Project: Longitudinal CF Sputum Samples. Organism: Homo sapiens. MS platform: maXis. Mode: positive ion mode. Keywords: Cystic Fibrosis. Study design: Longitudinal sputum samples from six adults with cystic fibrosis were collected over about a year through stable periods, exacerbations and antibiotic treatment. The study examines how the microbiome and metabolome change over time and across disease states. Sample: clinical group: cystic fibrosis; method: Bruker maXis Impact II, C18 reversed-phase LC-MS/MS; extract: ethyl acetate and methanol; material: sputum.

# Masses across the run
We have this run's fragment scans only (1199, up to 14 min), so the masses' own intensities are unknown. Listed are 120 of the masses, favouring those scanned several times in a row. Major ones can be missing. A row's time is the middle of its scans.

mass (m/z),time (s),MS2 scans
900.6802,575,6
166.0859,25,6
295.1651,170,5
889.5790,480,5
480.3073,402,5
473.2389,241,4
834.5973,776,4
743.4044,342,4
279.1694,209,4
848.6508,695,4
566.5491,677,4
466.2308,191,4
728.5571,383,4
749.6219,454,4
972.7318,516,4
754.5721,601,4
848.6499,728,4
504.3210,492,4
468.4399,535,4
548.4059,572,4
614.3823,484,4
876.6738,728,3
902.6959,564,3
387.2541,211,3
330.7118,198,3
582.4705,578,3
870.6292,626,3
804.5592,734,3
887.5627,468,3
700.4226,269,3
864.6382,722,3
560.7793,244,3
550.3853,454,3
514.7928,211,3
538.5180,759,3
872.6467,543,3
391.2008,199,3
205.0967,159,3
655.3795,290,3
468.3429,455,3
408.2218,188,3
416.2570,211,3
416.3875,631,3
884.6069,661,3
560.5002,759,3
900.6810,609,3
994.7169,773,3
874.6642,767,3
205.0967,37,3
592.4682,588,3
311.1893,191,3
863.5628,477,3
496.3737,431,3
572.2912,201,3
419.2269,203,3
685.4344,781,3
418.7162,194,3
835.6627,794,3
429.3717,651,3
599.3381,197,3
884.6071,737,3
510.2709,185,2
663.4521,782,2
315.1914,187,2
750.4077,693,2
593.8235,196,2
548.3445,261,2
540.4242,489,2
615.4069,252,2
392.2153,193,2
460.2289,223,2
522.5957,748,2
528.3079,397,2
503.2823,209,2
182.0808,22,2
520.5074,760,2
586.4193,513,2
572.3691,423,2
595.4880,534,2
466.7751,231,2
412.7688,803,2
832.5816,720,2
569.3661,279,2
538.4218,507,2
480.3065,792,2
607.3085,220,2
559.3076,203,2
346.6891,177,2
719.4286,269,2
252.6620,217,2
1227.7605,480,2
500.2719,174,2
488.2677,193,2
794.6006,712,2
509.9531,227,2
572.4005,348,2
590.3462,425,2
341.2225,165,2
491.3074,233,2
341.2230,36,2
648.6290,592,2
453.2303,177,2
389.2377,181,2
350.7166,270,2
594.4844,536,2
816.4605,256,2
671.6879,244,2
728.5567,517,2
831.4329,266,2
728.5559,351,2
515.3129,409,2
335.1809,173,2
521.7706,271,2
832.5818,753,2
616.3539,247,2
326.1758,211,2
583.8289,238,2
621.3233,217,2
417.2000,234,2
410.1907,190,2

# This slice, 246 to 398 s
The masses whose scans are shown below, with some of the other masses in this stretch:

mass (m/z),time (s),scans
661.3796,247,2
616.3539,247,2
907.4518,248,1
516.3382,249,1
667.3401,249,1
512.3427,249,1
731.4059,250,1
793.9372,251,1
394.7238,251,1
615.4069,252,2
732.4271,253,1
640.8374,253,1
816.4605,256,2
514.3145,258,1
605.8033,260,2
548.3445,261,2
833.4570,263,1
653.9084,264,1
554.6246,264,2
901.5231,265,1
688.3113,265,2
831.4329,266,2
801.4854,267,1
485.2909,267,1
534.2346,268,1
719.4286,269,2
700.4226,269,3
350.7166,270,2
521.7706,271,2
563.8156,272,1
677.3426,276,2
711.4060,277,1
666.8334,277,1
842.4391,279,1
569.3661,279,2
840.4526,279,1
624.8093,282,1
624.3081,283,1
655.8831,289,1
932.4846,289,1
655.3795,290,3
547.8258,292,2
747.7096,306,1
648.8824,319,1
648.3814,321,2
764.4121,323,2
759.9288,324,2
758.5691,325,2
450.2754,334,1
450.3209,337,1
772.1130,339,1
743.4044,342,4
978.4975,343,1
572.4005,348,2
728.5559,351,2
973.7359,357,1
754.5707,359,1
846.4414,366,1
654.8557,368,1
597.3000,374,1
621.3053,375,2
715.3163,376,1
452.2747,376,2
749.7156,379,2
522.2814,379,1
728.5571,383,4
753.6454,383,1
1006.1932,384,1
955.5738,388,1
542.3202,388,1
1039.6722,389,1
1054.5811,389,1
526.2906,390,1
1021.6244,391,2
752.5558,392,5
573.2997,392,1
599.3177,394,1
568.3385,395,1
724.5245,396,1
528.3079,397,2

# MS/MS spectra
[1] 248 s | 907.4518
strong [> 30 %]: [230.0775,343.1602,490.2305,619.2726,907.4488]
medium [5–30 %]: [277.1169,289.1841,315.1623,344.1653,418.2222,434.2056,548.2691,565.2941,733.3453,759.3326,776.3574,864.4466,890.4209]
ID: Precursor loses HNCO to 864.4466. No confident formula. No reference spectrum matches.

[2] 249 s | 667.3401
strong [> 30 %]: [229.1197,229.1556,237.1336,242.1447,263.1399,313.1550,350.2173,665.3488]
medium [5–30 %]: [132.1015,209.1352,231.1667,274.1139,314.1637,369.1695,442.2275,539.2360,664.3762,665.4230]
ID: Small ions: 132.1015 C6H14NO2+. No confident formula. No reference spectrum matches.

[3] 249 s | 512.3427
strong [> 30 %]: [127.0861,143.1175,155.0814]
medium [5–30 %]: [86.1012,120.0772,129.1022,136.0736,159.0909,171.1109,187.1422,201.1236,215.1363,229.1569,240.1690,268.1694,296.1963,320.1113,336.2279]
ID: Best ion formula, uncertain: C25H46N5O6+.
Peaks:
- 120.0772 C3H10N3O2+
- 127.0861 C6H11N2O+
- 129.1022 C6H13N2O+
- 143.1175 C7H15N2O+
- 155.0814 C7H11N2O2+
- 159.0909 C10H11N2+
- 201.1236 C9H17N2O3+
- 229.1569 C14H19N3+•
- 240.1690 C12H22N3O2+
- 268.1694 C18H22NO+
- 296.1963 C15H26N3O3+
- 336.2279 C18H30N3O3+ (C7H16N2O3 lost)

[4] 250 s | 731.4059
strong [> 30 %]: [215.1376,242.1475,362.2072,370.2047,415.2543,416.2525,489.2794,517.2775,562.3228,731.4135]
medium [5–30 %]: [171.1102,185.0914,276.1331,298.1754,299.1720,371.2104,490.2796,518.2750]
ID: Ion C35H55N8O9+, likely [M+H]+ of C35H54N8O9; structure open. A better scan would help confirm this.
Peaks:
- 185.0914 C8H13N2O3+
- 215.1376 C10H19N2O3+
- 242.1475 C9H18N6O2+•
- 276.1331 C14H18N3O3+
- 416.2525 C23H34N3O4+
- 518.2750 C28H40NO8+
- 562.3228 C28H44N5O7+ (C7H11N3O2 lost)
- 731.4135 C35H55N8O9+ precursor

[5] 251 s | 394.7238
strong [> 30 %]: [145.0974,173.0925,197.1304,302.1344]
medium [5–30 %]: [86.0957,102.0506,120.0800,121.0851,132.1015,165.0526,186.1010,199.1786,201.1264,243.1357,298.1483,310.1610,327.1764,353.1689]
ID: Small ions: 132.1015 C6H14NO2+, 120.0800 C8H10N+, 86.0957 C5H12N+. No confident formula. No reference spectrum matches.

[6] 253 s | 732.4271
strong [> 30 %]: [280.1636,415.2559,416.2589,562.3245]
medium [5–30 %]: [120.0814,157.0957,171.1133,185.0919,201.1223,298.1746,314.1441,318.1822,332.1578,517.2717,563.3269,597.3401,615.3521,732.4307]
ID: Ion C36H58N7O9+, likely [M+H]+ of C36H57N7O9; structure open.
Peaks:
- 120.0814 C8H10N+
- 171.1133 C8H15N2O2+
- 185.0919 C8H13N2O3+
- 201.1223 C9H17N2O3+
- 298.1746 C14H24N3O4+
- 517.2717 C22H39N5O9+•
- 732.4307 C36H58N7O9+ precursor

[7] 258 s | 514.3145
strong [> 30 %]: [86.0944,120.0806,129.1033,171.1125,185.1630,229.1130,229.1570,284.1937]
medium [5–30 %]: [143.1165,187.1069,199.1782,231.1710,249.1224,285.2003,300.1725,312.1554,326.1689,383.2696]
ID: Small ions: 171.1125 C8H15N2O2+, 120.0806 C8H10N+. No confident formula. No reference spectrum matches.

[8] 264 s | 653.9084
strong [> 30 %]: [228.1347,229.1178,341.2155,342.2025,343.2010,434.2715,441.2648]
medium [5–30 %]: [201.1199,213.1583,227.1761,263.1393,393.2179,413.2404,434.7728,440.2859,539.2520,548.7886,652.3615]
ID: No confident formula. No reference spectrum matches.

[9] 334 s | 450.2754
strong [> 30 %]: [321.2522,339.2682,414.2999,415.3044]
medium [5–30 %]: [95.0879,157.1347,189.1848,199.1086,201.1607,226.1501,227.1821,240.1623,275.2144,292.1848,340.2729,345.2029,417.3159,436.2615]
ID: Best ion formula, uncertain: C26H41ClNO3+.
Peaks:
- 189.1848 C11H25O2+
- 339.2682 C24H35O+ (C2H6ClNO2 lost)
- 414.2999 C26H40NO3+ (HCl lost)
- 436.2615 C25H39ClNO3+ (CH2 lost)

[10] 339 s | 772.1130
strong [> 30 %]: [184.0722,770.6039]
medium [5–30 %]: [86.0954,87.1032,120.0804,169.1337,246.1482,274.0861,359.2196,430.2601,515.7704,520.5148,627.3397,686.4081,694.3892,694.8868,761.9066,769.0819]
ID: Small ions: 169.1337 C9H17N2O+, 120.0804 C8H10N+. No confident formula. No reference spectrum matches.

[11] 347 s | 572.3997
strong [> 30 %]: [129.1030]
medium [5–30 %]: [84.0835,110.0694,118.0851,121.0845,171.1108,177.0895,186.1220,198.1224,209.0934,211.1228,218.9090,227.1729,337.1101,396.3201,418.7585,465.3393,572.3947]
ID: Composition C28H54N5O7+; not identified further. A better scan would help confirm this.

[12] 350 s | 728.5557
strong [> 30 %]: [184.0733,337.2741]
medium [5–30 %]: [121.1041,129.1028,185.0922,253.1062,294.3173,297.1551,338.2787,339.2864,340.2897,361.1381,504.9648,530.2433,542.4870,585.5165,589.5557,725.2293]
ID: Best ion formula, uncertain: C41H79NO7P+. Class: Glycerophospholipids.
Peaks:
- 337.2741 C21H37O3+
- 589.5557 C39H73O3+ (C2H6NO4P lost)

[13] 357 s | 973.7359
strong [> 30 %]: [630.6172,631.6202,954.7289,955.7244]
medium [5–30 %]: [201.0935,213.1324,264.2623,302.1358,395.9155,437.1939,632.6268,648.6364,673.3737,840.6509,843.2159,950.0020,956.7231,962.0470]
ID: Best ion formula, uncertain: C54H102NO13+. What was isolated is the M+1 isotope of that ion.

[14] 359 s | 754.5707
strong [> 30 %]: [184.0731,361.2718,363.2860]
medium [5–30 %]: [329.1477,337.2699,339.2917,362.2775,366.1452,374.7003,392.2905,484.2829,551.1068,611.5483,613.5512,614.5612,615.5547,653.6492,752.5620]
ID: Precursor ion composition C43H81NO7P+; no structure assigned.
Peaks:
- 361.2718 C23H37O3+
- 366.1452 C18H25NO5P+
- 392.2905 C20H43NO4P+
- 484.2829 C25H43NO6P+
- 611.5483 C38H76O3P+ (C5H5NO4 lost)
- 613.5512 C41H73O3+ (C2H8NO4P lost)
- 614.5612 C37H77NO3P+ (C6H4O4 lost)

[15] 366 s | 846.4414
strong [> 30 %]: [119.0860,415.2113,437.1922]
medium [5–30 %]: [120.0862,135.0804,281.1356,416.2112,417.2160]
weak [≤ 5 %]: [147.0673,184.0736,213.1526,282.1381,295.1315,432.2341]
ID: [2M+NH4]+ of C24H30O6; a weak lead is Austinoneol, C=C1C2(C)CC3=C(C)C4(C=CC(=O)OC4(C)C)CCC3(C)C1(C(=O)OC)C(=O)C2O or something close to it. Another ion of the same compound would help confirm this.
Peaks:
- 119.0860 C9H11+
- 135.0804 C9H11O+
- 415.2113 C24H31O6+
- 416.2112 C16H34NO11+

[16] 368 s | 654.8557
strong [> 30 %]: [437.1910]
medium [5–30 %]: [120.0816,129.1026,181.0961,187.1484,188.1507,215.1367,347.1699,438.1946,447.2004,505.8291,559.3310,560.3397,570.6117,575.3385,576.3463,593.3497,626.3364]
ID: Small ions: 129.1026 C6H13N2O+. No confident formula. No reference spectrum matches.

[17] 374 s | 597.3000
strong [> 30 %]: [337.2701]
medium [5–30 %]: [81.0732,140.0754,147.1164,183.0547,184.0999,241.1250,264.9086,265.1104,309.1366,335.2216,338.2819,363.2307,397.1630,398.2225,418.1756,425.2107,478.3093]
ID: Best ion formula, uncertain: C27H50O12P+. A better scan would help confirm this.

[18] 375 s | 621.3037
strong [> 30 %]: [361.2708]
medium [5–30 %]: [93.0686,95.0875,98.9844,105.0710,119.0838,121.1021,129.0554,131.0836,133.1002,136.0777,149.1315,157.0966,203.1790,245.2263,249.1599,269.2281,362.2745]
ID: Composition C29H50O12P+; not identified further. A better scan would help confirm this.

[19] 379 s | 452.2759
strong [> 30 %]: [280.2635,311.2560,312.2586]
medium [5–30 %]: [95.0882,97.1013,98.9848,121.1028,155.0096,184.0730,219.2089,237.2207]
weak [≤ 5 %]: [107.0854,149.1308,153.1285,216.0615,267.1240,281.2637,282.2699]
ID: Composition C21H43NO7P+; not identified further. Class: Glycerophospholipids.
Peaks:
- 97.1013 C7H13+
- 98.9848 H4O4P+
- 107.0854 C8H11+
- 155.0096 C3H8O5P+
- 237.2207 C16H29O+
- 280.2635 C18H34NO+ (C3H9O6P lost)
- 311.2560 C19H35O3+ (C2H8NO4P lost)

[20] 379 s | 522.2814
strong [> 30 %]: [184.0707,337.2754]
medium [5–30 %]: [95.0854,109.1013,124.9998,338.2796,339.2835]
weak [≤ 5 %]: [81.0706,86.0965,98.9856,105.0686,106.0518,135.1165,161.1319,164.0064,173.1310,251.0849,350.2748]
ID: Composition C24H45NO9P+; not identified further. A better scan would help confirm this.

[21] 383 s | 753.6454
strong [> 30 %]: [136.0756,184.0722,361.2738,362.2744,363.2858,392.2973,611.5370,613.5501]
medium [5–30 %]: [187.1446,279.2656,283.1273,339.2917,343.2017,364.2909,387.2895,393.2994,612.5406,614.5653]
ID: Small ions: 136.0756 C8H10NO+. No confident formula. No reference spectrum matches.

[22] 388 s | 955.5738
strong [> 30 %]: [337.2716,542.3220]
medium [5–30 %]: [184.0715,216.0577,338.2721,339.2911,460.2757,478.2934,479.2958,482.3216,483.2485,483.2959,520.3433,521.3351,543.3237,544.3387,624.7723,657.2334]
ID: Best ion formula, uncertain: C46H89N2O14P2+.
Peaks:
- 337.2716 C21H37O3+
- 482.3216 C23H49NO7P+
- 542.3220 C28H49NO7P+
- 544.3387 C28H51NO7P+

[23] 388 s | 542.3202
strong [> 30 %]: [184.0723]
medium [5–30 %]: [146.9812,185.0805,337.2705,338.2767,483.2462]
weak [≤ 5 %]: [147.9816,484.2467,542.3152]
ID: Best ion formula, uncertain: C26H50NNaO7P+. Class: Glycerophospholipids.
Peaks:
- 146.9812 C2H5NaO4P+
- 185.0805 C9H13O4+
- 337.2705 C19H38NaO3+
- 483.2462 C23H41NaO7P+ (C3H9N lost)
- 542.3152 C26H50NNaO7P+ precursor

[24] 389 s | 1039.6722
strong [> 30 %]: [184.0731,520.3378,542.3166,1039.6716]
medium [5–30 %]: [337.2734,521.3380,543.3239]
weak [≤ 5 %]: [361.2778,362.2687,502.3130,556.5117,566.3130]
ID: Best ion formula, uncertain: C52H101N2O14P2+. Some main peaks are unassigned, so the spectrum may be mixed.

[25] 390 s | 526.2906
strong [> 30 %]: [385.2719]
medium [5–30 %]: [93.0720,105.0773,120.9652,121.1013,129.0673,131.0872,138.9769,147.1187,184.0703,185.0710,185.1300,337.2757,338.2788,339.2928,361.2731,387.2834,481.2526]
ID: Composition C27H45NO7P+; not identified further.

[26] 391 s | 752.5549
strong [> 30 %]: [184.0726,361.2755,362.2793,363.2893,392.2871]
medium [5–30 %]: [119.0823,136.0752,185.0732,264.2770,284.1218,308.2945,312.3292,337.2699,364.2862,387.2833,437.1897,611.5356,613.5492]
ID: Best ion formula, uncertain: C43H79NO7P+. Class: Glycerophospholipids.
Peaks:
- 136.0752 C8H10NO+
- 308.2945 C20H38NO+
- 361.2755 C26H35N+•
- 362.2793 C19H41NO3P+
- 363.2893 C23H39O3+
- 611.5356 C41H71O3+ (C2H8NO4P lost)

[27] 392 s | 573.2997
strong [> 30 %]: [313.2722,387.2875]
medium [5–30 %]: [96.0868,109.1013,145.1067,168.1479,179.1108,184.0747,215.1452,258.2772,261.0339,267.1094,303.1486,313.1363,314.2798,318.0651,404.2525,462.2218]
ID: A weak lead: LPI 16:0, C25H49O12P, [M+H]+. A better scan would help confirm this.
Peaks:
- 109.1013 C8H13+
- 313.2722 C19H37O3+

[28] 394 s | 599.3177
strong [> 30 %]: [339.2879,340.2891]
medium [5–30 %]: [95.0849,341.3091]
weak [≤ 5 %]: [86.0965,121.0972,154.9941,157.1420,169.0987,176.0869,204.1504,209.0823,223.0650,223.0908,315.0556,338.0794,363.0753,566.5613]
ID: Likely the lipid LPI 18:1 (C27H51O12P, [M+H]+).
Peaks:
- 95.0849 C7H11+
- 169.0987 C6H18O3P+
- 339.2879 C21H39O3+

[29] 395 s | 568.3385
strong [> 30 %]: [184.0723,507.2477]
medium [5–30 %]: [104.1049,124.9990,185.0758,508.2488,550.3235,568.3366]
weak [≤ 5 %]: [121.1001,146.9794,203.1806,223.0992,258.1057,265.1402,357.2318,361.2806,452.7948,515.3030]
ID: A weak lead: LPC 22:6, C30H50NO7P, [M+H]+. A better scan would help confirm this.
Peaks:
- 121.1001 C9H13+
- 124.9990 C2H6O4P+
- 568.3366 C30H51NO7P+ precursor

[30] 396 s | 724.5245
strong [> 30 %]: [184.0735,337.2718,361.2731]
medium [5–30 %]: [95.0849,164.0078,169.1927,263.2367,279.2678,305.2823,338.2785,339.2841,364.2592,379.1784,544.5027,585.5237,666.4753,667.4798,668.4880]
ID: Likely the lipid PE O-36:5 (C41H74NO7P, [M+H]+).
Peaks:
- 95.0849 C7H11+
- 263.2367 C18H31O+
- 279.2678 C19H35O+
- 305.2823 C21H37O+
- 337.2718 C21H37O3+
- 361.2731 C23H37O3+
- 364.2592 C18H39NO4P+
- 585.5237 C39H69O3+ (C2H6NO4P lost)

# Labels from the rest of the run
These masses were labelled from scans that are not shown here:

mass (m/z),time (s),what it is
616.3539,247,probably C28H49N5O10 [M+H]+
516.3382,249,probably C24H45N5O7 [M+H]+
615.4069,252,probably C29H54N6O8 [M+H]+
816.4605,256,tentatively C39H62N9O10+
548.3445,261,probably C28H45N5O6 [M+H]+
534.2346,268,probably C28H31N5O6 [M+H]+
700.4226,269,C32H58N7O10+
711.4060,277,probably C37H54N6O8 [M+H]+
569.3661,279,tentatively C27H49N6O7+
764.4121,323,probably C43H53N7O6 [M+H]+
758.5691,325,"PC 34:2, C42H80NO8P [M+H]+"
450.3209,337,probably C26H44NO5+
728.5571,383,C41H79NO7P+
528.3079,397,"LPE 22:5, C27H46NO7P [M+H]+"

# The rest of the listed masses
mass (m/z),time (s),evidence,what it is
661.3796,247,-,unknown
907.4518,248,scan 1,unknown
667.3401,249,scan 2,unknown
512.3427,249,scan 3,tentatively C25H46N5O6+
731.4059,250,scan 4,probably C35H54N8O9 [M+H]+
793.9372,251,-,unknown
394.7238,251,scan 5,unknown
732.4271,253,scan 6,probably C36H57N7O9 [M+H]+
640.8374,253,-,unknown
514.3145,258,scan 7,unknown
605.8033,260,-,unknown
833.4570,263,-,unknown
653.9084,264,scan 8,unknown
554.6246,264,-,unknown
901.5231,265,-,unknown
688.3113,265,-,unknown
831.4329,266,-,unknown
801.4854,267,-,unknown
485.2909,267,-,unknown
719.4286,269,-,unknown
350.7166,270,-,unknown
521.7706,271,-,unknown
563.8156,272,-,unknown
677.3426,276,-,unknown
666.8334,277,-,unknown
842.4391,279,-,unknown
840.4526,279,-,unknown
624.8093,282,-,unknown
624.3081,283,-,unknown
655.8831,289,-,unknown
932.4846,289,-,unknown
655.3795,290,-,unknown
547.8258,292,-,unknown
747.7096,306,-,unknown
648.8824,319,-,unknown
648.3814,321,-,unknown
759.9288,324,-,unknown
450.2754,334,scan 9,tentatively C26H41ClNO3+
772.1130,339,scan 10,unknown
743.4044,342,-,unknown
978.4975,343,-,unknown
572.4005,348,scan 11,probably C28H54N5O7+
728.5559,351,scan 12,tentatively C41H79NO7P+
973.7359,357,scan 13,perhaps an isotope peak of C54H102NO13+
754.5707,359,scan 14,C43H81NO7P+
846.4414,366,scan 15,"tentatively Austinoneol or an isomer, C24H30O6 [2M+NH4]+"
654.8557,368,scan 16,unknown
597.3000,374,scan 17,tentatively C27H50O12P+
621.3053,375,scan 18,probably C29H50O12P+
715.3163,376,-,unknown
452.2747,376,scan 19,C21H43NO7P+
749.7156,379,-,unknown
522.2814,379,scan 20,probably C24H45NO9P+
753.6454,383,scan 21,unknown
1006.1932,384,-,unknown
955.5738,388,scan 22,tentatively C46H89N2O14P2+
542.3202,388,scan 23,tentatively C26H50NNaO7P+
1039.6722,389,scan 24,tentatively C52H101N2O14P2+ (the spectrum may be mixed)
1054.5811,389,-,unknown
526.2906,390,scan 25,probably C27H45NO7P+
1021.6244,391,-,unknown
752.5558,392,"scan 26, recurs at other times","tentatively C43H79NO7P+ (perhaps background, or a peak's tail)"
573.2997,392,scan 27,"tentatively LPI 16:0, C25H49O12P [M+H]+"
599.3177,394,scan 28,"likely LPI 18:1, C27H51O12P [M+H]+"
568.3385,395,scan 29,"tentatively LPC 22:6, C30H50NO7P [M+H]+"
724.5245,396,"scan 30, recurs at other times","likely PE O-36:5, C41H74NO7P [M+H]+ (perhaps background, or a peak's tail)"